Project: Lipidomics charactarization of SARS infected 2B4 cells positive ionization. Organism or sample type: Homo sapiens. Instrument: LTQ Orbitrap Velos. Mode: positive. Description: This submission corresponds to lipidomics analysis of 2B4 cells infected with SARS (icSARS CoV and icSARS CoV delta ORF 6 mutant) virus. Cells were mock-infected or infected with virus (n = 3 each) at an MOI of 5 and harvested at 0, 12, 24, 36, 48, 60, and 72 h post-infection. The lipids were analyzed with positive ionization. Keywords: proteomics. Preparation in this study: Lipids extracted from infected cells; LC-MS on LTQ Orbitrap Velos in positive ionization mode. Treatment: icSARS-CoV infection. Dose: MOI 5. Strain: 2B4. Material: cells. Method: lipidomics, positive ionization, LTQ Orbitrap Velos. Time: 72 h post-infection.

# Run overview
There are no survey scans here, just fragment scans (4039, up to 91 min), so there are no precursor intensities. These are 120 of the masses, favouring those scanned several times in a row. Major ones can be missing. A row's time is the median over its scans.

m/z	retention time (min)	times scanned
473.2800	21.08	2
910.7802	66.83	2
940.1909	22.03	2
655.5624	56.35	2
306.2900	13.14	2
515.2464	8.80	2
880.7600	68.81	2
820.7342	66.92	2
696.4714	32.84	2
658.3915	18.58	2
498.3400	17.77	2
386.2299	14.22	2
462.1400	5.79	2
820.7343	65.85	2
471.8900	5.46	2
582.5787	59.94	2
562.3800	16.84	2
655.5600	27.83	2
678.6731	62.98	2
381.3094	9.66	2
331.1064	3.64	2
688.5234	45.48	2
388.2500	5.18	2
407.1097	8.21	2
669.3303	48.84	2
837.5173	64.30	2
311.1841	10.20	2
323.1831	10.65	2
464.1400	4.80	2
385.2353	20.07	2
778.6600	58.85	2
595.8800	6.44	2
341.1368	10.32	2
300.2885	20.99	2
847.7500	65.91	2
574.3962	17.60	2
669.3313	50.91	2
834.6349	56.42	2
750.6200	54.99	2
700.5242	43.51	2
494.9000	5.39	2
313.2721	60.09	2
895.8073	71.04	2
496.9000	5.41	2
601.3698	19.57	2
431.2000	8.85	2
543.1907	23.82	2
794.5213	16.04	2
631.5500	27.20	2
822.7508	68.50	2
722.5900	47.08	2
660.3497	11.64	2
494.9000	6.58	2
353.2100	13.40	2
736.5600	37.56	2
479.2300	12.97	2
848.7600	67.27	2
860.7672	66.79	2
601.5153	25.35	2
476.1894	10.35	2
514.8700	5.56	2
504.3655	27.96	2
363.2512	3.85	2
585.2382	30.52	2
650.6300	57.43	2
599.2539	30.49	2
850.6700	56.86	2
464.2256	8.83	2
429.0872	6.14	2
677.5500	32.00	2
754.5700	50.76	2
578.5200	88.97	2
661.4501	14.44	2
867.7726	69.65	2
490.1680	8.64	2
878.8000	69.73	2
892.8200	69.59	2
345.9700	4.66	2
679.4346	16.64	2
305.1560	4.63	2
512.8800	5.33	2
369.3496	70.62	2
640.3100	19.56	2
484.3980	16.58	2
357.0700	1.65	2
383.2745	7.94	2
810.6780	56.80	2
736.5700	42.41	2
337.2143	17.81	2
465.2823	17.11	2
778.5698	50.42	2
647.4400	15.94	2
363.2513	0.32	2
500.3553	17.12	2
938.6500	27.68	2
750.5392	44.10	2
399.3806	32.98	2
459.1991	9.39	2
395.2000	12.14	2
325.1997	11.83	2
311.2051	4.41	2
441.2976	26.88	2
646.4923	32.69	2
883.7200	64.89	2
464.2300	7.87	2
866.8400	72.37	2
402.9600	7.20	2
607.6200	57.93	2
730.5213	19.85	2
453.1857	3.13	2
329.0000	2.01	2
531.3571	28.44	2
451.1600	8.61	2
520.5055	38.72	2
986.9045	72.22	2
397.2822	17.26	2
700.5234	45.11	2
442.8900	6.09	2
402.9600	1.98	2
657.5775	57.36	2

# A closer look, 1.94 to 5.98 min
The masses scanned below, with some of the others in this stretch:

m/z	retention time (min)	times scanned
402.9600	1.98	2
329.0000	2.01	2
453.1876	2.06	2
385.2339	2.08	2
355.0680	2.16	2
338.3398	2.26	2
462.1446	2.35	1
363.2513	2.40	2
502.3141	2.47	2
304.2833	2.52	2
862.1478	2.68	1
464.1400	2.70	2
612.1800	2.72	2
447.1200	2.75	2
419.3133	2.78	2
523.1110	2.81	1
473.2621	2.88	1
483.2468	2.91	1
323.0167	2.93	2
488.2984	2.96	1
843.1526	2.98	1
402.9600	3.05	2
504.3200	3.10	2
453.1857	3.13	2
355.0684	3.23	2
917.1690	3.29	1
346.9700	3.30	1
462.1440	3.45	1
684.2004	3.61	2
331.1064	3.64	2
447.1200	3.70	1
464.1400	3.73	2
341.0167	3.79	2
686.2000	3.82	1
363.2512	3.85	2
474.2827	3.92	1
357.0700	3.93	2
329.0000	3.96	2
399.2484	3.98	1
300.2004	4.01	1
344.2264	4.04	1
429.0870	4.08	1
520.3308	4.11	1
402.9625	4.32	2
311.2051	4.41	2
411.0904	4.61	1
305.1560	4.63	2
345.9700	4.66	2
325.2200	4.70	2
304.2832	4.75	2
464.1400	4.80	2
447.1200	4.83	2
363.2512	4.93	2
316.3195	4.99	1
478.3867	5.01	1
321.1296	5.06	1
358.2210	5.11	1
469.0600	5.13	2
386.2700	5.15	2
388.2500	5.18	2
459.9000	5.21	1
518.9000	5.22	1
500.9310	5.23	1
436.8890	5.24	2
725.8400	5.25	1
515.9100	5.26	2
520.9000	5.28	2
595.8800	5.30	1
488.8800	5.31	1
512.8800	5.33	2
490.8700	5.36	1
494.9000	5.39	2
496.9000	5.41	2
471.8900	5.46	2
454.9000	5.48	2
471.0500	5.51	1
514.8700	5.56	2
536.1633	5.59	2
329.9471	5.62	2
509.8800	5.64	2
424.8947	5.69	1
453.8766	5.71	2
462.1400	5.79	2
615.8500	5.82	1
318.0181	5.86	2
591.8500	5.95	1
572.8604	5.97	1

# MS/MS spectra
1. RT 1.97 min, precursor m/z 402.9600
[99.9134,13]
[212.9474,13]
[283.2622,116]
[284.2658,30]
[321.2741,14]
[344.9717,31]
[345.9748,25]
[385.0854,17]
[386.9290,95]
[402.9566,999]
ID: Likely inorganic or metal-containing ion. This scan alone may not settle the call. Estimated probability 0.77.

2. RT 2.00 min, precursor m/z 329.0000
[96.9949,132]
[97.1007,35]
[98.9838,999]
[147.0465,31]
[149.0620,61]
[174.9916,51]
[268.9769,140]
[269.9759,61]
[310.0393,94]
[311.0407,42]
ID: Tentative composition C10H14KN2O4S2+. Estimated probability 0.50.
Ranked candidates for C10H14N2O4S2 [M+K]+: sultiame, NS(=O)(=O)c1ccc(N2CCCCS2(=O)=O)cc1: 42%; something else: 58%
Peak assignments: 96.9949 CH5O3S+; 98.9838 C2H4KO2+; 149.0620 C6H13O2S+

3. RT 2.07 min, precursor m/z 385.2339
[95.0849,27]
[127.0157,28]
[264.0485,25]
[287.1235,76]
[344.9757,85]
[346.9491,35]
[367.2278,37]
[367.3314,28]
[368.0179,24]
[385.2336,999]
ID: Tentative composition C22H34NaO4+. This ion alone may not settle the call.

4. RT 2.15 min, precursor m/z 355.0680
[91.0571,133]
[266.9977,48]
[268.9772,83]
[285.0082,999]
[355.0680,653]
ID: Likely siloxane background ion. Estimated probability 0.95.

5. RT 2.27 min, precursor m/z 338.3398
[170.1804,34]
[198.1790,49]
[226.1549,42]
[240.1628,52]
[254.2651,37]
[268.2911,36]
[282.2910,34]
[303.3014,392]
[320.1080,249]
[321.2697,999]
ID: The ion is C22H44NO+. This scan alone may not settle the call. Some main peaks are unassigned, so the spectrum may be mixed.

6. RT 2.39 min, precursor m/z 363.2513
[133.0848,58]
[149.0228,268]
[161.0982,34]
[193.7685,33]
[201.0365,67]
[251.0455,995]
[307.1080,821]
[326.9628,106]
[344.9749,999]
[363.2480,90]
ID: Tentative composition C22H35O4+. Some main peaks are unassigned, so the spectrum may be mixed.

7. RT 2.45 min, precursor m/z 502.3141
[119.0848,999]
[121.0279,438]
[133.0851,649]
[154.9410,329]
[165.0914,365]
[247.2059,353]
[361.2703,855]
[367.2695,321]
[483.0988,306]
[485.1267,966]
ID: Tentative composition C29H44NO6+. This scan alone may not settle the call.

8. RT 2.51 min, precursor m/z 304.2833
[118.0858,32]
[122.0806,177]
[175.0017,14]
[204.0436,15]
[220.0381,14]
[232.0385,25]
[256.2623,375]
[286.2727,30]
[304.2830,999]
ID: [M+H]+ of C17H37NO3; a weak lead is N,N-bis(2-hydroxyethyl)tridecan-1-amine oxide, CCCCCCCCCCCCC[N+]([O-])(CCO)CCO or something close to it. Estimated probability 0.66. Likely class: Organonitrogen compounds.
Peak assignments: 118.0858 C5H12NO2+; 122.0806 C4H12NO3+; 256.2623 C16H34NO+ loss of CH4O2; 286.2727 C17H36NO2+ loss of H2O; 304.2830 precursor

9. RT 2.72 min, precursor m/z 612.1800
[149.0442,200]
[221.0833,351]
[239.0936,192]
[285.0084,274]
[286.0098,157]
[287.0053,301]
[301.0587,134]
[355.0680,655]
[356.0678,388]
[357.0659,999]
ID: Likely siloxane background ion. This scan alone may not settle the call. Estimated probability 0.93.

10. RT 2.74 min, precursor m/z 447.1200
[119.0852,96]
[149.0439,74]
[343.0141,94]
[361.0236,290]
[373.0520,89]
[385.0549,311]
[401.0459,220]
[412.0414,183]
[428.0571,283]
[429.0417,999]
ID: Fragments with one fitting formula: 149.0439 C5H9O5+, 119.0852 C9H11+.

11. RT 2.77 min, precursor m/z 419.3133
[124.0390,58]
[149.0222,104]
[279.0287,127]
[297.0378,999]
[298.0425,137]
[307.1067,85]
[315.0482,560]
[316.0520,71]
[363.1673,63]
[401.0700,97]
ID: Tentative composition C26H43O4+. The call may need more than this one scan. Some main peaks are unassigned, so the spectrum may be mixed.

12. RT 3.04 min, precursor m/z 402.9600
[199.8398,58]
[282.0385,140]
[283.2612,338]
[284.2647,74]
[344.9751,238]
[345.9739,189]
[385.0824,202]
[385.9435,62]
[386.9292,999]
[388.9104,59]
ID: Likely inorganic or metal-containing ion. This scan alone may not settle the call. Estimated probability 0.73.

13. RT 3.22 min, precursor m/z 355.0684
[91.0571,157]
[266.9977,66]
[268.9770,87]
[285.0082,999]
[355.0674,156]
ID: Likely siloxane background ion. Estimated probability 0.95.

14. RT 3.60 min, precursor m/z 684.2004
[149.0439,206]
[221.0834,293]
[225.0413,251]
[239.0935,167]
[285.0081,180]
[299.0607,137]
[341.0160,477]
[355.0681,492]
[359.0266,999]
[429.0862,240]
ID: Likely siloxane background ion. Estimated probability 0.95.

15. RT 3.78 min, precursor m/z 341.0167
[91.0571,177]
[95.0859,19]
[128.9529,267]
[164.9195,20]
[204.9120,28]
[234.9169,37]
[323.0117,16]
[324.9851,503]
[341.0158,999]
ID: Likely inorganic or metal-containing ion. Estimated probability 0.80.

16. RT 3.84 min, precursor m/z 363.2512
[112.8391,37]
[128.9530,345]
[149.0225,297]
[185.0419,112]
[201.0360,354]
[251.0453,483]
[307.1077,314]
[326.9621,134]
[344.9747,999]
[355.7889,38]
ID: Tentative composition C22H35O4+. Some main peaks are unassigned, so the spectrum may be mixed.

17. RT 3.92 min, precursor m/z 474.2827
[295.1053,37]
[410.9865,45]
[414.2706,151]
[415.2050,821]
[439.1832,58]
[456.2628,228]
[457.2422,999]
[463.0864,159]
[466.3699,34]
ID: Tentative composition C27H40NO6+. Some main peaks are unassigned, so the spectrum may be mixed.

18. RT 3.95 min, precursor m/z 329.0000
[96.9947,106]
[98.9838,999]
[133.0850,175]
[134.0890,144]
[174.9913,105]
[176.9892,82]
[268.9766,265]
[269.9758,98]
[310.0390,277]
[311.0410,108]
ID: C10H14KN2O4S2+; most likely C10H14N2O4S2 as [M+K]+. No structure assigned. Estimated probability 0.88. Likely class: Benzene and substituted derivatives. This scan alone may not settle the call.
Peak assignments: 96.9947 CH5O3S+; 98.9838 C2H4KO2+; 133.0850 C6H13O3+

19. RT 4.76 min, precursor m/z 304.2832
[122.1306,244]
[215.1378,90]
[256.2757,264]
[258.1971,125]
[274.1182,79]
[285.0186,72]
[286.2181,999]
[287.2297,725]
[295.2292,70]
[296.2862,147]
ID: The ion is C17H38NO3+. This scan alone may not settle the call. Some main peaks are unassigned, so the spectrum may be mixed.

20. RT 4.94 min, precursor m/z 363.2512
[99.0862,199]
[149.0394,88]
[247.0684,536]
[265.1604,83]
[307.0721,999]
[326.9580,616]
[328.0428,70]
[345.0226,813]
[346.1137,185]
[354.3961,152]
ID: Tentative composition C22H35O4+. This scan alone may not settle the call. Some main peaks are unassigned, so the spectrum may be mixed.

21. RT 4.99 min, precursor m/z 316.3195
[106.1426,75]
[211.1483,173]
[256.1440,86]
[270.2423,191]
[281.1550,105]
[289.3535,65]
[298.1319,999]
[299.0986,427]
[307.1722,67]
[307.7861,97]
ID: Tentative composition C19H42NO2+. Some main peaks are unassigned, so the spectrum may be mixed.

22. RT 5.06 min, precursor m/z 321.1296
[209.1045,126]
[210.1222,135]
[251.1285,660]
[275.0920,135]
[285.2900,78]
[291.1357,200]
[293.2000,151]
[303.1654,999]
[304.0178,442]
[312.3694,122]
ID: Tentative composition C15H22NaO6+. This scan alone may not settle the call. Some main peaks are unassigned, so the spectrum may be mixed.

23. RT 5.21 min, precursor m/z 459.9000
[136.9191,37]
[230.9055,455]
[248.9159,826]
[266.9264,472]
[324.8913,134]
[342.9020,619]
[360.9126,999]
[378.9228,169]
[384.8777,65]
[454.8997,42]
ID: Likely inorganic or metal-containing ion. Estimated probability 0.80.

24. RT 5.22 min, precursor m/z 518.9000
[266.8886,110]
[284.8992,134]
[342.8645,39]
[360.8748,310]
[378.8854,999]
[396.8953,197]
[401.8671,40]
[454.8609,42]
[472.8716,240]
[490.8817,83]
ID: Likely inorganic or metal-containing ion. Estimated probability 0.80.

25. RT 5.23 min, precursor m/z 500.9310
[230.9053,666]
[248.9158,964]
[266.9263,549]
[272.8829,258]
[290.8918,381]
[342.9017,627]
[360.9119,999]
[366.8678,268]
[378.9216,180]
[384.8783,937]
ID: Likely inorganic or metal-containing ion. Estimated probability 0.80.

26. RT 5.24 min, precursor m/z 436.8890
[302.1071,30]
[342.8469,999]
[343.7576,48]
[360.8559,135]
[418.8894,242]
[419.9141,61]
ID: Likely inorganic or metal-containing ion. Estimated probability 0.65.

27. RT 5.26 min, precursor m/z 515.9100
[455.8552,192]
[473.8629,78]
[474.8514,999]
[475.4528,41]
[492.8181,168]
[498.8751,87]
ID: Likely inorganic or metal-containing ion. Estimated probability 0.65.

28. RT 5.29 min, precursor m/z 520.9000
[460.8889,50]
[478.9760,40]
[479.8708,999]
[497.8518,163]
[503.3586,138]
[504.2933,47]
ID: Likely inorganic or metal-containing ion. Estimated probability 0.65.

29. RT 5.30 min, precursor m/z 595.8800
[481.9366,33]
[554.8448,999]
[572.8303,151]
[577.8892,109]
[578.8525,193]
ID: Likely inorganic or metal-containing ion. Estimated probability 0.80.

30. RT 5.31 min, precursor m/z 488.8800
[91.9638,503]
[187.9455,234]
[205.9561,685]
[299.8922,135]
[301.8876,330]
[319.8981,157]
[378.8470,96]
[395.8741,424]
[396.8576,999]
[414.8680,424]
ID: Likely inorganic or metal-containing ion. Estimated probability 0.80.

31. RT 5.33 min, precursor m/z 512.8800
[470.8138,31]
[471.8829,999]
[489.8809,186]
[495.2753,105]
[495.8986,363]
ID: Likely inorganic or metal-containing ion. Estimated probability 0.65.

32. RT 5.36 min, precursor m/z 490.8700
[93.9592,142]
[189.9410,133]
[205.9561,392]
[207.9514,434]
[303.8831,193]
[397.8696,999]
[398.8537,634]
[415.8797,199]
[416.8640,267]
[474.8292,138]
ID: Likely inorganic or metal-containing ion. Estimated probability 0.80.

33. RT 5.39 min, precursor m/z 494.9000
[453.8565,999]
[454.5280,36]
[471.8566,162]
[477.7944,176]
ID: Likely inorganic or metal-containing ion. This scan alone may not settle the call. Estimated probability 0.77.

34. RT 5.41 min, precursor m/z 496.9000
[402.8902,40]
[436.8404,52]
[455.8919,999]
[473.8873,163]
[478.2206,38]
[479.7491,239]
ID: Likely inorganic or metal-containing ion. Estimated probability 0.65.

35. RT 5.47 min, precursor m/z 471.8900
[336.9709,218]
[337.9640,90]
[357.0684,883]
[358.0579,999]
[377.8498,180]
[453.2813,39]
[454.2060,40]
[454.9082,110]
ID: Likely inorganic or metal-containing ion. This scan alone may not settle the call. Estimated probability 0.78.

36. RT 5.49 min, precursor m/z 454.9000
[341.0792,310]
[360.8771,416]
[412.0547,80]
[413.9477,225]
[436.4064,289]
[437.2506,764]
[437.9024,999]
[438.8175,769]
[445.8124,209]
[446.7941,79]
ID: Likely inorganic or metal-containing ion. This scan alone may not settle the call. Estimated probability 0.78.

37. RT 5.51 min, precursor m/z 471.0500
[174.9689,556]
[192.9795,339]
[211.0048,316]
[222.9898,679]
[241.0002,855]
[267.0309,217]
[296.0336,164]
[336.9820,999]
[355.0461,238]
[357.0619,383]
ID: Ranked ion formulas (unconfirmed): C18H19N2O9S2+ 0.31.

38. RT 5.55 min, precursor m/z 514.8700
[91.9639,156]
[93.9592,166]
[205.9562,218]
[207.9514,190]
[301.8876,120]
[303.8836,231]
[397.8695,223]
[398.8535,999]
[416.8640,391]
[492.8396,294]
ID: Likely inorganic or metal-containing ion. Estimated probability 0.80.

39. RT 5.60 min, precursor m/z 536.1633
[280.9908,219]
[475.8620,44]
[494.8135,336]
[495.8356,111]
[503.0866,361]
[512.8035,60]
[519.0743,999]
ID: Likely siloxane background ion. This scan alone may not settle the call. Estimated probability 0.93.

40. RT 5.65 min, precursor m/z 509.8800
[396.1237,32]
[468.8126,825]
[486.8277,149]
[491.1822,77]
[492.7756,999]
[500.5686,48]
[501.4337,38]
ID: Likely inorganic or metal-containing ion. This scan alone may not settle the call. Estimated probability 0.78.

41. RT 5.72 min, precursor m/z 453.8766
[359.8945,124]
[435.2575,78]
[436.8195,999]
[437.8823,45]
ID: Likely inorganic or metal-containing ion. Estimated probability 0.65.

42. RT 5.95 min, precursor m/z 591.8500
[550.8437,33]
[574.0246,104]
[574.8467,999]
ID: Likely inorganic or metal-containing ion. Estimated probability 0.65.

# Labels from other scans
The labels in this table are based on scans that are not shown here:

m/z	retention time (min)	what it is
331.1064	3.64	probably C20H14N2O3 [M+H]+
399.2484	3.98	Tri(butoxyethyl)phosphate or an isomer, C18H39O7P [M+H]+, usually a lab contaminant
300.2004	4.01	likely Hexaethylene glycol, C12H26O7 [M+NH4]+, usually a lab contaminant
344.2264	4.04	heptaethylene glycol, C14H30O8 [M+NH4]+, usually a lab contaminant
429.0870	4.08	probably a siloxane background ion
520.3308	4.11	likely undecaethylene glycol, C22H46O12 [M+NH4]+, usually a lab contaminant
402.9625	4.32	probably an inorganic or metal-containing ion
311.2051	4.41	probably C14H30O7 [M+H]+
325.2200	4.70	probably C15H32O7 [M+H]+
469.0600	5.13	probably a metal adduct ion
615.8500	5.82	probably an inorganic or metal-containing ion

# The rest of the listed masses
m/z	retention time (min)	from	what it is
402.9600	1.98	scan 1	probably an inorganic or metal-containing ion
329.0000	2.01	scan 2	tentatively C10H14KN2O4S2+
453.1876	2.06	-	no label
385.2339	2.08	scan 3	tentatively C22H34NaO4+
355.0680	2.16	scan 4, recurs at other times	probably a siloxane background ion (perhaps background, or a peak's tail)
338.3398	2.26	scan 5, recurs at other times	probably C22H44NO+ (the spectrum may be mixed) (perhaps background, or a peak's tail)
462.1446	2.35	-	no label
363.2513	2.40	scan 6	tentatively C22H35O4+ (the spectrum may be mixed)
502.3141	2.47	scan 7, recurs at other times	tentatively C29H44NO6+ (perhaps background, or a peak's tail)
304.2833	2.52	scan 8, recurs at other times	tentatively N,N-bis(2-hydroxyethyl)tridecan-1-amine oxide or an isomer, C17H37NO3 [M+H]+, usually a lab contaminant (perhaps background, or a peak's tail)
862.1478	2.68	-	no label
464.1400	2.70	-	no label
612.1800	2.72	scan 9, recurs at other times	probably a siloxane background ion (perhaps background, or a peak's tail)
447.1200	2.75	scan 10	no label
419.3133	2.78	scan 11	tentatively C26H43O4+ (the spectrum may be mixed)
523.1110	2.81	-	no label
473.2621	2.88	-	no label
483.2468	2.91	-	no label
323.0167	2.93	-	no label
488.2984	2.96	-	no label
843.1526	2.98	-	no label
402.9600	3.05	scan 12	probably an inorganic or metal-containing ion
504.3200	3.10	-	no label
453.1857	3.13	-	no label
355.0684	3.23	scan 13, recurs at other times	probably a siloxane background ion (perhaps background, or a peak's tail)
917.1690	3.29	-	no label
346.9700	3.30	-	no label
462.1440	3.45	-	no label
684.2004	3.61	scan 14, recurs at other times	probably a siloxane background ion (perhaps background, or a peak's tail)
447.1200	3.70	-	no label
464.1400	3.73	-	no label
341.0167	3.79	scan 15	probably an inorganic or metal-containing ion
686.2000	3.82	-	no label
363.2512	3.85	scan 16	tentatively C22H35O4+ (the spectrum may be mixed)
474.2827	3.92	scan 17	tentatively C27H40NO6+ (the spectrum may be mixed)
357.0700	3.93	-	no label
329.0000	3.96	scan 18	probably C10H14N2O4S2 [M+K]+
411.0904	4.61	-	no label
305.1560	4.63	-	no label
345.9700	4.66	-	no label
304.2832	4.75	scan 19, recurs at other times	probably C17H38NO3+ (the spectrum may be mixed) (perhaps background, or a peak's tail)
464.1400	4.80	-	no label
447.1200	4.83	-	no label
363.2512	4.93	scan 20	tentatively C22H35O4+ (the spectrum may be mixed)
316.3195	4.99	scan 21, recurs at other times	tentatively C19H42NO2+ (the spectrum may be mixed) (perhaps background, or a peak's tail)
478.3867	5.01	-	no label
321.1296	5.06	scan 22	tentatively C15H22NaO6+ (the spectrum may be mixed)
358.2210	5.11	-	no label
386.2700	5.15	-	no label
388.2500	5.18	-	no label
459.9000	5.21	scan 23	probably an inorganic or metal-containing ion
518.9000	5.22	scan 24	probably an inorganic or metal-containing ion
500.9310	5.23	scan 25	probably an inorganic or metal-containing ion
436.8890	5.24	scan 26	probably an inorganic or metal-containing ion
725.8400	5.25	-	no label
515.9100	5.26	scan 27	probably an inorganic or metal-containing ion
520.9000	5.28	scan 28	probably an inorganic or metal-containing ion
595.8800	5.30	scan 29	probably an inorganic or metal-containing ion
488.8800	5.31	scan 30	probably an inorganic or metal-containing ion
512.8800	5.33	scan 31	probably an inorganic or metal-containing ion
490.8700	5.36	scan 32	probably an inorganic or metal-containing ion
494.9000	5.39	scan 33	probably an inorganic or metal-containing ion
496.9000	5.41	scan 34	probably an inorganic or metal-containing ion
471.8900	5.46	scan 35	probably an inorganic or metal-containing ion
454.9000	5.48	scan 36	probably an inorganic or metal-containing ion
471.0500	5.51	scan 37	no label
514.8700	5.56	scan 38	probably an inorganic or metal-containing ion
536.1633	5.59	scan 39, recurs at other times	probably a siloxane background ion (perhaps background, or a peak's tail)
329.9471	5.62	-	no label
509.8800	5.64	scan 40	probably an inorganic or metal-containing ion
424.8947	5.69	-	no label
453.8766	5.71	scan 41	probably an inorganic or metal-containing ion
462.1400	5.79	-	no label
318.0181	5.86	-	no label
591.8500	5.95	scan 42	probably an inorganic or metal-containing ion
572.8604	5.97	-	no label